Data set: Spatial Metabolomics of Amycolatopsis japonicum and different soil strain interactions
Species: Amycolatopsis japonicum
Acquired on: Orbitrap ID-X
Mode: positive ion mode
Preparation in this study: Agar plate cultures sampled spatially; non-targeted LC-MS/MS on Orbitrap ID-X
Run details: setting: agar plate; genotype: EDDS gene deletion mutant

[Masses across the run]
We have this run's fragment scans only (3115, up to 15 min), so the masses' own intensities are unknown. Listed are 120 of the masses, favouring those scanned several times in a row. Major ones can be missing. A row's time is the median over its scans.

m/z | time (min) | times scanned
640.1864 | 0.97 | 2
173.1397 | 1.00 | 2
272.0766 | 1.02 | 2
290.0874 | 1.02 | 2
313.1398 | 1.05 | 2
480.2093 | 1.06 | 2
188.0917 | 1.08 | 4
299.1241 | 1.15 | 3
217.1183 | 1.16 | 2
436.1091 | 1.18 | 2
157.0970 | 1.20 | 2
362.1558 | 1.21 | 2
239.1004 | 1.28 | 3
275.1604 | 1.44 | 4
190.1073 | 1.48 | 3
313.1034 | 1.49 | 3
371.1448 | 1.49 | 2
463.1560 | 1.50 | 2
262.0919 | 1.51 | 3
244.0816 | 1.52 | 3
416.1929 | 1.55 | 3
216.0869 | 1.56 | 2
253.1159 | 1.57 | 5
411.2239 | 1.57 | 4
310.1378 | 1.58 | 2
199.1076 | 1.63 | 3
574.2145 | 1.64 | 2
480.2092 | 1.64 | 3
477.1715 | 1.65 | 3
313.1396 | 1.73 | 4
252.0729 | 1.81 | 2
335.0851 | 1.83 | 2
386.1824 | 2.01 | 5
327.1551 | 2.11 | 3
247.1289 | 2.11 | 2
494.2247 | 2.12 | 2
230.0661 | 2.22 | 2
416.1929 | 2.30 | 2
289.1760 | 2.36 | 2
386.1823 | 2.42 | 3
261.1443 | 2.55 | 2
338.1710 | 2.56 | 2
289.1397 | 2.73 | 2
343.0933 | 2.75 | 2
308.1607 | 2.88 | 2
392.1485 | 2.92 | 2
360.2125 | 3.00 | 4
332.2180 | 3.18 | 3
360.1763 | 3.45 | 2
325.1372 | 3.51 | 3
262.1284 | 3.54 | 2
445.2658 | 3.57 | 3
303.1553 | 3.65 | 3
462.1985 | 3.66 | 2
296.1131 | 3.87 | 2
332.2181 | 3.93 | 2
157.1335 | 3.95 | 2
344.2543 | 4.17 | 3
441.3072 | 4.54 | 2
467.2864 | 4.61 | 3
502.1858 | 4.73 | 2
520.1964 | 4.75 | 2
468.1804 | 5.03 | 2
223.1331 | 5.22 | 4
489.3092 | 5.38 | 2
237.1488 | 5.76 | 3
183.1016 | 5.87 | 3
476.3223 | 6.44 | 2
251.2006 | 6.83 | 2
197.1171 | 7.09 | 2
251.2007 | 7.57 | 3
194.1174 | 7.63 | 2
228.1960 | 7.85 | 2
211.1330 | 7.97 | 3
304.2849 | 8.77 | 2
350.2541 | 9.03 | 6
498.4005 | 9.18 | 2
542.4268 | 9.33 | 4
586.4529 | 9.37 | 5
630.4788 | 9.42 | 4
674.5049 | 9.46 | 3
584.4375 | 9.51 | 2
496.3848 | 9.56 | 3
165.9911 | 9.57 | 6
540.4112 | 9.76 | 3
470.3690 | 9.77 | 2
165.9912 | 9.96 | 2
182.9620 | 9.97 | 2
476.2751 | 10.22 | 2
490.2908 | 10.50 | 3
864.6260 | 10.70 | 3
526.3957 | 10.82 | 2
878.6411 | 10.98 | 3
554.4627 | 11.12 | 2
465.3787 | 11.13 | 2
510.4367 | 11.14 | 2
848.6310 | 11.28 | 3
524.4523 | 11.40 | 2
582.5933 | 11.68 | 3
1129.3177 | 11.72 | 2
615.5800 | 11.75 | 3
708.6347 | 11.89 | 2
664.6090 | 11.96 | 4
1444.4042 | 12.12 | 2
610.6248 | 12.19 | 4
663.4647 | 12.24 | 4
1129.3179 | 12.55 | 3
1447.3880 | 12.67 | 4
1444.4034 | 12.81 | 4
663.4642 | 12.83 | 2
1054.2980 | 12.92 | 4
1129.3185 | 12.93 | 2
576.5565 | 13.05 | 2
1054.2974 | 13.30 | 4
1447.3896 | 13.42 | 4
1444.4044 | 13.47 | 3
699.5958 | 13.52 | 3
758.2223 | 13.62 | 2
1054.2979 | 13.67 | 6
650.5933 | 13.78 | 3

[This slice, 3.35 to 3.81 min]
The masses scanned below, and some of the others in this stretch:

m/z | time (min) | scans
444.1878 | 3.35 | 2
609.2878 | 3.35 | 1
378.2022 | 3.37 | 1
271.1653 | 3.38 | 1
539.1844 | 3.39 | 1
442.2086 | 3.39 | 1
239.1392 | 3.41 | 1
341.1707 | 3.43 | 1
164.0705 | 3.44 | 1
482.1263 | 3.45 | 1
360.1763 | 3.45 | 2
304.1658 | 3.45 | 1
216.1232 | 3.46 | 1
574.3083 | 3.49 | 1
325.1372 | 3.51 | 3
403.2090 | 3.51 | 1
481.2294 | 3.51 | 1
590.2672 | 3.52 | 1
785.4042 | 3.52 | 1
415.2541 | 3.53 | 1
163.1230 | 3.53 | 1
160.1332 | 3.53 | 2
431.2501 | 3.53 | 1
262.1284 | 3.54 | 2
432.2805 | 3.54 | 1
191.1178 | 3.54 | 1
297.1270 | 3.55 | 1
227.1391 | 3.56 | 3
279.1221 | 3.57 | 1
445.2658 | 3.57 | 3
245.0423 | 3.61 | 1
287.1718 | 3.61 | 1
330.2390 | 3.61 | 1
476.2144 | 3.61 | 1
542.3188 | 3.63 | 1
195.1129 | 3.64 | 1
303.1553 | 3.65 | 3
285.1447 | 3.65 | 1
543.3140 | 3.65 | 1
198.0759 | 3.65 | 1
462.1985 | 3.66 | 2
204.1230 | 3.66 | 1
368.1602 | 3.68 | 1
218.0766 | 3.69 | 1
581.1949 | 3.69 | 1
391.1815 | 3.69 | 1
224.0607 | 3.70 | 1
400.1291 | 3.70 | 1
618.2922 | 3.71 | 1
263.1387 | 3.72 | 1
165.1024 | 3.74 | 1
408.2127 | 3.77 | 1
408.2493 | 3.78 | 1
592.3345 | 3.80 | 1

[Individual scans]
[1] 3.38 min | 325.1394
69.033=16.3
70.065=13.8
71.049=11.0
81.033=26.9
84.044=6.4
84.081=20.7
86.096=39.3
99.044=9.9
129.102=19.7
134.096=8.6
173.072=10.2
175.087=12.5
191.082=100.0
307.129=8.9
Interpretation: Likely Quinoxalinedione + 2Methyl +, Cc1cc2[nH]c(=O)c(=O)n(CC(O)C(O)C(O)CO)c2cc1C (C15H20N2O6, [M+H]+). Confidence 0.74.
Fragment ions: 307.129 C15H19N2O5+ loss of H2O; 191.082 C10H11N2O2+ loss of C5H10O4; 175.087 C10H11N2O+ loss of C5H10O5; 134.096 C9H12N+ loss of C6H9NO6; 129.102 C6H13N2O+ loss of C9H8O5; 99.044 C5H7O2+; 86.096 C5H12N+; 84.081 C5H10N+; 84.044 C4H6NO+; 81.033 C5H5O+; 71.049 C4H7O+; 70.065 C4H8N+; 69.033 C4H5O+
Possible structures for C15H20N2O6 [M+H]+ (probability): 0.74 Quinoxalinedione + 2Methyl +, Cc1cc2[nH]c(=O)c(=O)n(CC(O)C(O)C(O)CO)c2cc1C; 0.26 other

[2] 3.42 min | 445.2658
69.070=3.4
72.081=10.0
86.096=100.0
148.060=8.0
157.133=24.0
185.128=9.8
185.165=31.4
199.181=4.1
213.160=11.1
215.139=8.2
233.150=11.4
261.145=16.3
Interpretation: Ion C20H37N4O7+, likely [M+H]+ of C20H36N4O7; structure open. Confidence 0.98.
Fragment ions: 261.145 C11H21N2O5+ loss of C9H16N2O2; 233.150 C10H21N2O4+; 215.139 C10H19N2O3+; 213.160 C11H21N2O2+; 199.181 C11H23N2O+; 185.165 C10H21N2O+; 185.128 C9H17N2O2+; 157.133 C8H17N2O+; 148.060 C5H10NO4+; 86.096 C5H12N+; 72.081 C4H10N+

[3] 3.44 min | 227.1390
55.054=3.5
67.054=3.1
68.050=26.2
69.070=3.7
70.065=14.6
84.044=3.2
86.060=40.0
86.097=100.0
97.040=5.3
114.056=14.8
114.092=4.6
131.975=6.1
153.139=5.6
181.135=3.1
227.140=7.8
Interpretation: Level 3: C11H18N2O3 | [M+H]+ | cyclo(L-Leu-L-4-Hyp) or isomer | CC(C)CC1NC(=O)C2CC(O)CN2C1=O.
Fragment ions: 227.140 C11H19N2O3+ precursor; 153.139 C9H17N2+ loss of C2H2O3; 114.092 C6H12NO+ loss of C5H7NO2; 114.056 C5H8NO2+ loss of C6H11NO; 86.097 C5H12N+ loss of C6H7NO3; 86.060 C4H8NO+ loss of C7H11NO2; 68.050 C4H6N+ loss of C7H13NO3

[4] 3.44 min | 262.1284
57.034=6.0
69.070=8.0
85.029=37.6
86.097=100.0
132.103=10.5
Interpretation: Ion C11H20NO6+, likely [M+H]+ of C11H19NO6; structure open. Confidence 0.97. Class: Carboxylic acids and derivatives.
Fragment ions: 132.103 C6H14NO2+ loss of C5H6O4; 86.097 C5H12N+ loss of C6H8O6; 85.029 C4H5O2+ loss of C7H15NO4; 69.070 C5H9+ loss of C6H11NO6; 57.034 C3H5O+
Possible structures for C11H19NO6 [M+H]+ (probability): 0.15 CC(C)CC(NC(=O)CCC(O)C(=O)O)C(=O)O (in silico); 0.85 other

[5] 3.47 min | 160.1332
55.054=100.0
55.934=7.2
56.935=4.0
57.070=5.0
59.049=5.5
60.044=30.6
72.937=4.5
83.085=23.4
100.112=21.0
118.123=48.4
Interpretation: Composition C8H18NO2+; not identified further. Confidence 1.00.
Fragment ions: 118.123 C6H16NO+ loss of C2H2O; 100.112 C6H14N+ loss of C2H4O2; 83.085 C6H11+ loss of C2H7NO2; 60.044 C2H6NO+ loss of C6H12O; 59.049 C3H7O+ loss of C5H11NO; 57.070 C4H9+ loss of C4H9NO2; 55.054 C4H7+ loss of C4H11NO2

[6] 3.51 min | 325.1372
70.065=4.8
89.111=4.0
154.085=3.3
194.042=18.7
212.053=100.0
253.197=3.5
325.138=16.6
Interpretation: Ion C13H22N2NaO6+, likely [M+Na]+ of C13H22N2O6; structure open. Confidence 0.99. Class: Carboxylic acids and derivatives.
Fragment ions: 325.138 C13H22N2NaO6+ precursor; 212.053 C7H11NNaO5+ loss of C6H11NO; 194.042 C7H9NNaO4+ loss of C6H13NO2; 70.065 C4H8N+

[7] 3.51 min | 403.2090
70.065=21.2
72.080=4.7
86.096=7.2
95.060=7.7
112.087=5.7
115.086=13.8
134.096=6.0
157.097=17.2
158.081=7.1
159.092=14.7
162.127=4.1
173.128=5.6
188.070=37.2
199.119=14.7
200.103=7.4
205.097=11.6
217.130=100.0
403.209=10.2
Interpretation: Tentative formulas, best first: C19H27N6O4+, score 0.29. By mass alone: 159.092 C10H11N2+, 158.081 C7H12NO3+, 157.097 C7H13N2O2+, 134.096 C9H12N+, 115.086 C5H11N2O+, 112.087 C5H10N3+, 95.060 C5H7N2+, 86.096 C5H12N+, 70.065 C4H8N+. Possible markers: 70.065 (proline immonium).

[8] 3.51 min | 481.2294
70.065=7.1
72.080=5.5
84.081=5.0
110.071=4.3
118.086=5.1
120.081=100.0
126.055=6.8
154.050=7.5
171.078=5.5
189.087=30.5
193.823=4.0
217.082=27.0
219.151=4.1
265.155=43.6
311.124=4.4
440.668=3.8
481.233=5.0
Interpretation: Ion C22H33N4O8+, likely [M+H]+ of C22H32N4O8; structure open. Confidence 0.99. Class: Polypeptides.
Fragment ions: 481.233 C22H33N4O8+ precursor; 311.124 C14H19N2O6+ loss of C8H14N2O2; 217.082 C8H13N2O5+; 189.087 C7H13N2O4+; 154.050 C7H8NO3+; 126.055 C6H8NO2+; 120.081 C8H10N+; 118.086 C5H12NO2+; 110.071 C5H8N3+; 84.081 C5H10N+; 72.080 C4H10N+; 70.065 C4H8N+

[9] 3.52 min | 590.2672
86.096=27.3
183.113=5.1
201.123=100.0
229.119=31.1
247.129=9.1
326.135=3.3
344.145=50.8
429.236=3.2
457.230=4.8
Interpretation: Ion C24H40N5O12+, likely [M+H]+ of C24H39N5O12; structure open. Confidence 0.99.
Fragment ions: 344.145 C14H22N3O7+; 247.129 C10H19N2O5+; 229.119 C10H17N2O4+; 201.123 C9H17N2O3+; 183.113 C9H15N2O2+; 86.096 C5H12N+

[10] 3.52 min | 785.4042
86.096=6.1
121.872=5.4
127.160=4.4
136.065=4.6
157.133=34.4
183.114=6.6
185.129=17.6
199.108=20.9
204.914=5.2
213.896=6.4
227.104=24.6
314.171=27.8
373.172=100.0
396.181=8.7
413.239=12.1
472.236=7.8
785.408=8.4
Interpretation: By mass alone: 157.133 C8H17N2O+, 86.096 C5H12N+.

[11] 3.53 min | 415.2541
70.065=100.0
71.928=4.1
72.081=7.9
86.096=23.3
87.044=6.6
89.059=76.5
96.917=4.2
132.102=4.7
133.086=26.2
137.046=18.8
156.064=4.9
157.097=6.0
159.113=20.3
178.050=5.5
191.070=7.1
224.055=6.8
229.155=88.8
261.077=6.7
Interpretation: By mass alone: 159.113 C7H15N2O2+, 157.097 C7H13N2O2+, 133.086 C6H13O3+, 89.059 C4H9O2+, 87.044 C4H7O2+, 86.096 C5H12N+, 72.081 C4H10N+, 70.065 C4H8N+. Possible markers: 133.086 (polyethylene glycol unit), 89.059 (polyethylene glycol unit), 86.096 (leucine or isoleucine immonium).

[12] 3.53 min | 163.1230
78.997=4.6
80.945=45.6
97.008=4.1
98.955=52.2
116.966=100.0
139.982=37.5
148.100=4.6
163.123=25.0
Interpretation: Best ion formula, uncertain: C10H15N2+. May be an in-source fragment. Much of the strong signal is not assigned to this ion.

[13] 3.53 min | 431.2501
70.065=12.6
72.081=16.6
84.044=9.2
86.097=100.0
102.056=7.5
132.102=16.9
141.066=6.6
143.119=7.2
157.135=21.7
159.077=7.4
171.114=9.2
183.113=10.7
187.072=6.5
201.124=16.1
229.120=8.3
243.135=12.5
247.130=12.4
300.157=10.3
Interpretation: Ion C19H35N4O7+, likely [M+H]+ of C19H34N4O7; structure open. Confidence 0.92. Class: Polypeptides. A better scan would help confirm this.
Fragment ions: 183.113 C9H15N2O2+; 141.066 C6H9N2O2+; 132.102 C6H14NO2+; 102.056 C4H8NO2+; 86.097 C5H12N+; 84.044 C4H6NO+; 72.081 C4H10N+; 70.065 C4H8N+

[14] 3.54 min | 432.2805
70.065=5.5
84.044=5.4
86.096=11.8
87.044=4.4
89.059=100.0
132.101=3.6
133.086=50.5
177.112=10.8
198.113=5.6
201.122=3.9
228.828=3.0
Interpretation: Likely Nonaethylene glycol, OCCOCCOCCOCCOCCOCCOCCOCCOCCO (C18H38O10, [M+NH4]+). Confidence 0.84.
Fragment ions: 198.113 C10H16NO3+; 177.112 C8H17O4+; 133.086 C6H13O3+; 89.059 C4H9O2+; 87.044 C4H7O2+
Possible structures for C18H38O10 [M+NH4]+ (probability): 0.84 Nonaethylene glycol, OCCOCCOCCOCCOCCOCCOCCOCCOCCO; 0.16 other

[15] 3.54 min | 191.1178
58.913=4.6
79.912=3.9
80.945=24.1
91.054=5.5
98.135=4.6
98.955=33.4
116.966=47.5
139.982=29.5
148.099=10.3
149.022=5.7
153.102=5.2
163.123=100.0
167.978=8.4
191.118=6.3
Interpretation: Best ion formula, uncertain: C11H15N2O+. Much of the strong signal is not assigned to this ion.

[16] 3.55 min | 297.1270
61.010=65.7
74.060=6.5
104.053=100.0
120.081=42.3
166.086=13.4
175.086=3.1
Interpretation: C14H20N2O3S, [M+H]+: H-Met-Phe-OH or an isomer (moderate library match). CSCCC(N)C(=O)NC(Cc1ccccc1)C(=O)O.
Fragment ions: 175.086 C10H11N2O+ loss of C4H10O2S; 166.086 C9H12NO2+ loss of C5H9NOS; 120.081 C8H10N+ loss of C6H11NO3S; 104.053 C4H10NS+ loss of C10H11NO3; 74.060 C3H8NO+; 61.010 C2H5S+

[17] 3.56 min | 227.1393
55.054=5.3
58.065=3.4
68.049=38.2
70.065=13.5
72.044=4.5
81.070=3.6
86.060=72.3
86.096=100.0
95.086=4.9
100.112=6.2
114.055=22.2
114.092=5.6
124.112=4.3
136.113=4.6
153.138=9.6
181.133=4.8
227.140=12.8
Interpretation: C11H18N2O3, [M+H]+: cyclo(L-Leu-L-4-Hyp) or an isomer (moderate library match). CC(C)CC1NC(=O)C2CC(O)CN2C1=O.
Fragment ions: 227.140 C11H19N2O3+ precursor; 181.133 C10H17N2O+ loss of CH2O2; 153.138 C9H17N2+ loss of C2H2O3; 136.113 C9H14N+ loss of C2H5NO3; 124.112 C8H14N+ loss of C3H5NO3; 114.092 C6H12NO+ loss of C5H7NO2; 114.055 C5H8NO2+ loss of C6H11NO; 86.096 C5H12N+ loss of C6H7NO3; 86.060 C4H8NO+ loss of C7H11NO2; 81.070 C6H9+ loss of C5H10N2O3; 72.044 C3H6NO+ loss of C8H13NO2; 70.065 C4H8N+ loss of C7H11NO3; 68.049 C4H6N+ loss of C7H13NO3; 58.065 C3H8N+ loss of C8H11NO3

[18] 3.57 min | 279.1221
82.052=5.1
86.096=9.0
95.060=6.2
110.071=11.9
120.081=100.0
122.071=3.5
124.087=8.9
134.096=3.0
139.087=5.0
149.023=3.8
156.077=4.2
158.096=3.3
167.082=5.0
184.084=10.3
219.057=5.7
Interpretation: By mass alone: 139.087 C7H11N2O+, 124.087 C6H10N3+, 120.081 C8H10N+, 110.071 C5H8N3+, 95.060 C5H7N2+, 86.096 C5H12N+. Possible markers: 120.081 (phenylalanine immonium).

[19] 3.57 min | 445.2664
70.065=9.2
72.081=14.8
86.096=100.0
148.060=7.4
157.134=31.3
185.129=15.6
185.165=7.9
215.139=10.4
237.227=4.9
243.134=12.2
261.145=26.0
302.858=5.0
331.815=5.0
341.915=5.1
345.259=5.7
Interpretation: Ion C20H37N4O7+, likely [M+H]+ of C20H36N4O7; structure open. Confidence 0.97.
Fragment ions: 243.134 C11H19N2O4+; 215.139 C10H19N2O3+; 185.165 C10H21N2O+; 185.129 C9H17N2O2+; 157.134 C8H17N2O+; 148.060 C5H10NO4+; 86.096 C5H12N+; 72.081 C4H10N+; 70.065 C4H8N+

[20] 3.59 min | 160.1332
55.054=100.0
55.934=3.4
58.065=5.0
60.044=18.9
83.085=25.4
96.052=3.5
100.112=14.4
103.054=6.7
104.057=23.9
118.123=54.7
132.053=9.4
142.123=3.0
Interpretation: Composition C8H18NO2+; not identified further. Confidence 1.00.
Fragment ions: 118.123 C6H16NO+ loss of C2H2O; 100.112 C6H14N+ loss of C2H4O2; 83.085 C6H11+ loss of C2H7NO2; 60.044 C2H6NO+ loss of C6H12O; 58.065 C3H8N+ loss of C5H10O2; 55.054 C4H7+ loss of C4H11NO2

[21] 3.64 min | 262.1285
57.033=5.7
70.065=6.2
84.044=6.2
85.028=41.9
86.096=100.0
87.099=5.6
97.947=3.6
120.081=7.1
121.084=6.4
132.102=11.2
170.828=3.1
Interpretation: Ion C11H20NO6+, likely [M+H]+ of C11H19NO6; structure open. Confidence 0.98. Class: Carboxylic acids and derivatives.
Fragment ions: 132.102 C6H14NO2+ loss of C5H6O4; 120.081 C8H10N+; 86.096 C5H12N+ loss of C6H8O6; 85.028 C4H5O2+ loss of C7H15NO4; 84.044 C4H6NO+ loss of C7H14O5; 70.065 C4H8N+ loss of C7H12O6; 57.033 C3H5O+
Possible structures for C11H19NO6 [M+H]+ (probability): 0.15 CC(C)CC(NC(=O)CCC(O)C(=O)O)C(=O)O (in silico); 0.85 other

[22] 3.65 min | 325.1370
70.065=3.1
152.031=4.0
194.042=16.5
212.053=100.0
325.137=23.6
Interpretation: Ion C13H22N2NaO6+, likely [M+Na]+ of C13H22N2O6; structure open. Confidence 0.99. Class: Carboxylic acids and derivatives.
Fragment ions: 325.137 C13H22N2NaO6+ precursor; 212.053 C7H11NNaO5+ loss of C6H11NO; 194.042 C7H9NNaO4+ loss of C6H13NO2; 152.031 C5H7NNaO3+ loss of C8H15NO3

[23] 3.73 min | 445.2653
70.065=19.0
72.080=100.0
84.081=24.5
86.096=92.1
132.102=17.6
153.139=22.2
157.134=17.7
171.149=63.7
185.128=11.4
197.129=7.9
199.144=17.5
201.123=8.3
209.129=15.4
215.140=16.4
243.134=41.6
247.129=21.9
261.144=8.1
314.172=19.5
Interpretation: Ion C20H37N4O7+, likely [M+H]+ of C20H36N4O7; structure open. Confidence 0.96.
Fragment ions: 261.144 C11H21N2O5+ loss of C9H16N2O2; 247.129 C10H19N2O5+ loss of C10H18N2O2; 243.134 C11H19N2O4+; 215.140 C10H19N2O3+; 209.129 C11H17N2O2+; 201.123 C9H17N2O3+; 199.144 C10H19N2O2+; 197.129 C10H17N2O2+; 185.128 C9H17N2O2+; 171.149 C9H19N2O+; 157.134 C8H17N2O+; 153.139 C9H17N2+; 132.102 C6H14NO2+; 86.096 C5H12N+; 84.081 C5H10N+; 72.080 C4H10N+; 70.065 C4H8N+
Possible structures for C20H36N4O7 [M+H]+ (probability): 0.09 CCC(C)C(NC(=O)C(CC(=O)O)NC(=O)C(NC(=O)C(N)C(C)C)C(C)C)C(=O)O (in silico); 0.06 CCC(C)C(NC(=O)C(NC(=O)C(N)C(C)C)C(C)C)C(=O)NC(CC(=O)O)C(=O)O; 0.05 CC(C)CC(NC(=O)C(CC(=O)O)NC(=O)C(NC(=O)C(N)C(C)C)C(C)C)C(=O)O (in silico); 0.80 other

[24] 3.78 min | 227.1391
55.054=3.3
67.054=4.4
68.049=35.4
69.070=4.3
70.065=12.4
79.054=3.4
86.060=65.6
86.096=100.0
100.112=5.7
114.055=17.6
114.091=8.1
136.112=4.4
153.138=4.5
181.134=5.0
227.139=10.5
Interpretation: Level 3: C11H18N2O3 | [M+H]+ | cyclo(L-Leu-L-4-Hyp) or isomer | C12CC(O)CN1C(=O)C(CC(C)C)NC2=O. Belongs to Organic acids and derivatives / Carboxylic acids and derivatives.
Fragment ions: 227.139 C11H19N2O3+ precursor; 181.134 C10H17N2O+ loss of CH2O2; 153.138 C9H17N2+ loss of C2H2O3; 136.112 C9H14N+ loss of C2H5NO3; 114.091 C6H12NO+ loss of C5H7NO2; 114.055 C5H8NO2+ loss of C6H11NO; 86.096 C5H12N+ loss of C6H7NO3; 86.060 C4H8NO+ loss of C7H11NO2; 68.049 C4H6N+ loss of C7H13NO3

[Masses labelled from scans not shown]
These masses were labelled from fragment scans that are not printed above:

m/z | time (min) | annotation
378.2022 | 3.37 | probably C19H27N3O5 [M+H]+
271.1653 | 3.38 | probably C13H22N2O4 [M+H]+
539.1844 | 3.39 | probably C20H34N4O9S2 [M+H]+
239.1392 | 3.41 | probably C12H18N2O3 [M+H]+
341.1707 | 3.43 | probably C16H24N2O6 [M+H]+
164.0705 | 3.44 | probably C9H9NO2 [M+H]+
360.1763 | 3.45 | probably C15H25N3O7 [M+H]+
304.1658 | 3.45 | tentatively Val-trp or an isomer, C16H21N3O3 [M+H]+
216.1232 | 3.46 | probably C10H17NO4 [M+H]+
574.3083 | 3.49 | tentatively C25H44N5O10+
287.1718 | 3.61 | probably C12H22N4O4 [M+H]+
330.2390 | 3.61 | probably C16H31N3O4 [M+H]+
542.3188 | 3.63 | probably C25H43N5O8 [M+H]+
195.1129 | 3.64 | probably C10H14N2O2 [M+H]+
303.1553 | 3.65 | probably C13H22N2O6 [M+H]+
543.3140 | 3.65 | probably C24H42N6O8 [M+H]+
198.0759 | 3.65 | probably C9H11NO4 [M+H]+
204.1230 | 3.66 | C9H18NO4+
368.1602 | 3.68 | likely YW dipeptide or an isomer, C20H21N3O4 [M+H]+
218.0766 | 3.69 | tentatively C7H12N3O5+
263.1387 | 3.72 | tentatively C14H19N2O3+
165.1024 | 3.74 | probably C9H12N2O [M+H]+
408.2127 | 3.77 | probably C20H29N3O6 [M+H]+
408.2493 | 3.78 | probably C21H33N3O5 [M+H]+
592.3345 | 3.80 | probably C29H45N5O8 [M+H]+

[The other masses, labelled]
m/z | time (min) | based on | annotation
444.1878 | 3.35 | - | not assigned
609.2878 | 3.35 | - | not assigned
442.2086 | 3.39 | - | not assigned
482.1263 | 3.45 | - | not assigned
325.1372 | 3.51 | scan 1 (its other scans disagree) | likely Quinoxalinedione + 2Methyl +, C15H20N2O6 [M+H]+
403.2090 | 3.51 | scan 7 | not assigned
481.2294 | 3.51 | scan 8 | probably C22H32N4O8 [M+H]+
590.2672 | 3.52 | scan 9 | probably C24H39N5O12 [M+H]+
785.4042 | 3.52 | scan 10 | not assigned
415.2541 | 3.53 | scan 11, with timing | probably [M+H]+ of the molecule that gives 432.2805 (likely Nonaethylene glycol), usually a lab contaminant
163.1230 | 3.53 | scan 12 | tentatively C10H15N2+ (the spectrum may be mixed)
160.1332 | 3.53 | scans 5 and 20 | C8H18NO2+
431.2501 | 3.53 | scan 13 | probably C19H34N4O7 [M+H]+
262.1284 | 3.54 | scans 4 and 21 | probably C11H19NO6 [M+H]+
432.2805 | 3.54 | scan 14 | likely Nonaethylene glycol, C18H38O10 [M+NH4]+, usually a lab contaminant
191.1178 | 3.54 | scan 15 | tentatively C11H15N2O+ (the spectrum may be mixed)
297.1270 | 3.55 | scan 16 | tentatively H-Met-Phe-OH or an isomer, C14H20N2O3S [M+H]+
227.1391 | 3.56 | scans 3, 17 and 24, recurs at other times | tentatively cyclo(L-Leu-L-4-Hyp) or an isomer, C11H18N2O3 [M+H]+ (perhaps background, or a peak's tail)
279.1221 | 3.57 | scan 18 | not assigned
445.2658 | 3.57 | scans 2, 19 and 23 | probably C20H36N4O7 [M+H]+
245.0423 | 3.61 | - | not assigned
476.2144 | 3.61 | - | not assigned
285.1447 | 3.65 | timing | probably [M+H-H2O]+ of the molecule that gives 303.1553 (C13H22N2O6)
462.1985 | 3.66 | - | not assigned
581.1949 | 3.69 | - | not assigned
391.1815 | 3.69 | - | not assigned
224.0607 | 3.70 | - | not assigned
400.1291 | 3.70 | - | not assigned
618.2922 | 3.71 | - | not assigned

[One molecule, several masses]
- At 3.54 min, 2 masses probably come from one molecule, likely Nonaethylene glycol (C18H38O10), usually a lab contaminant: 432.2805 [M+NH4]+ and 415.2541 [M+H]+.
- At 3.65 min, 2 masses probably come from one molecule, C13H22N2O6: 303.1553 [M+H]+ and 285.1447 [M+H-H2O]+.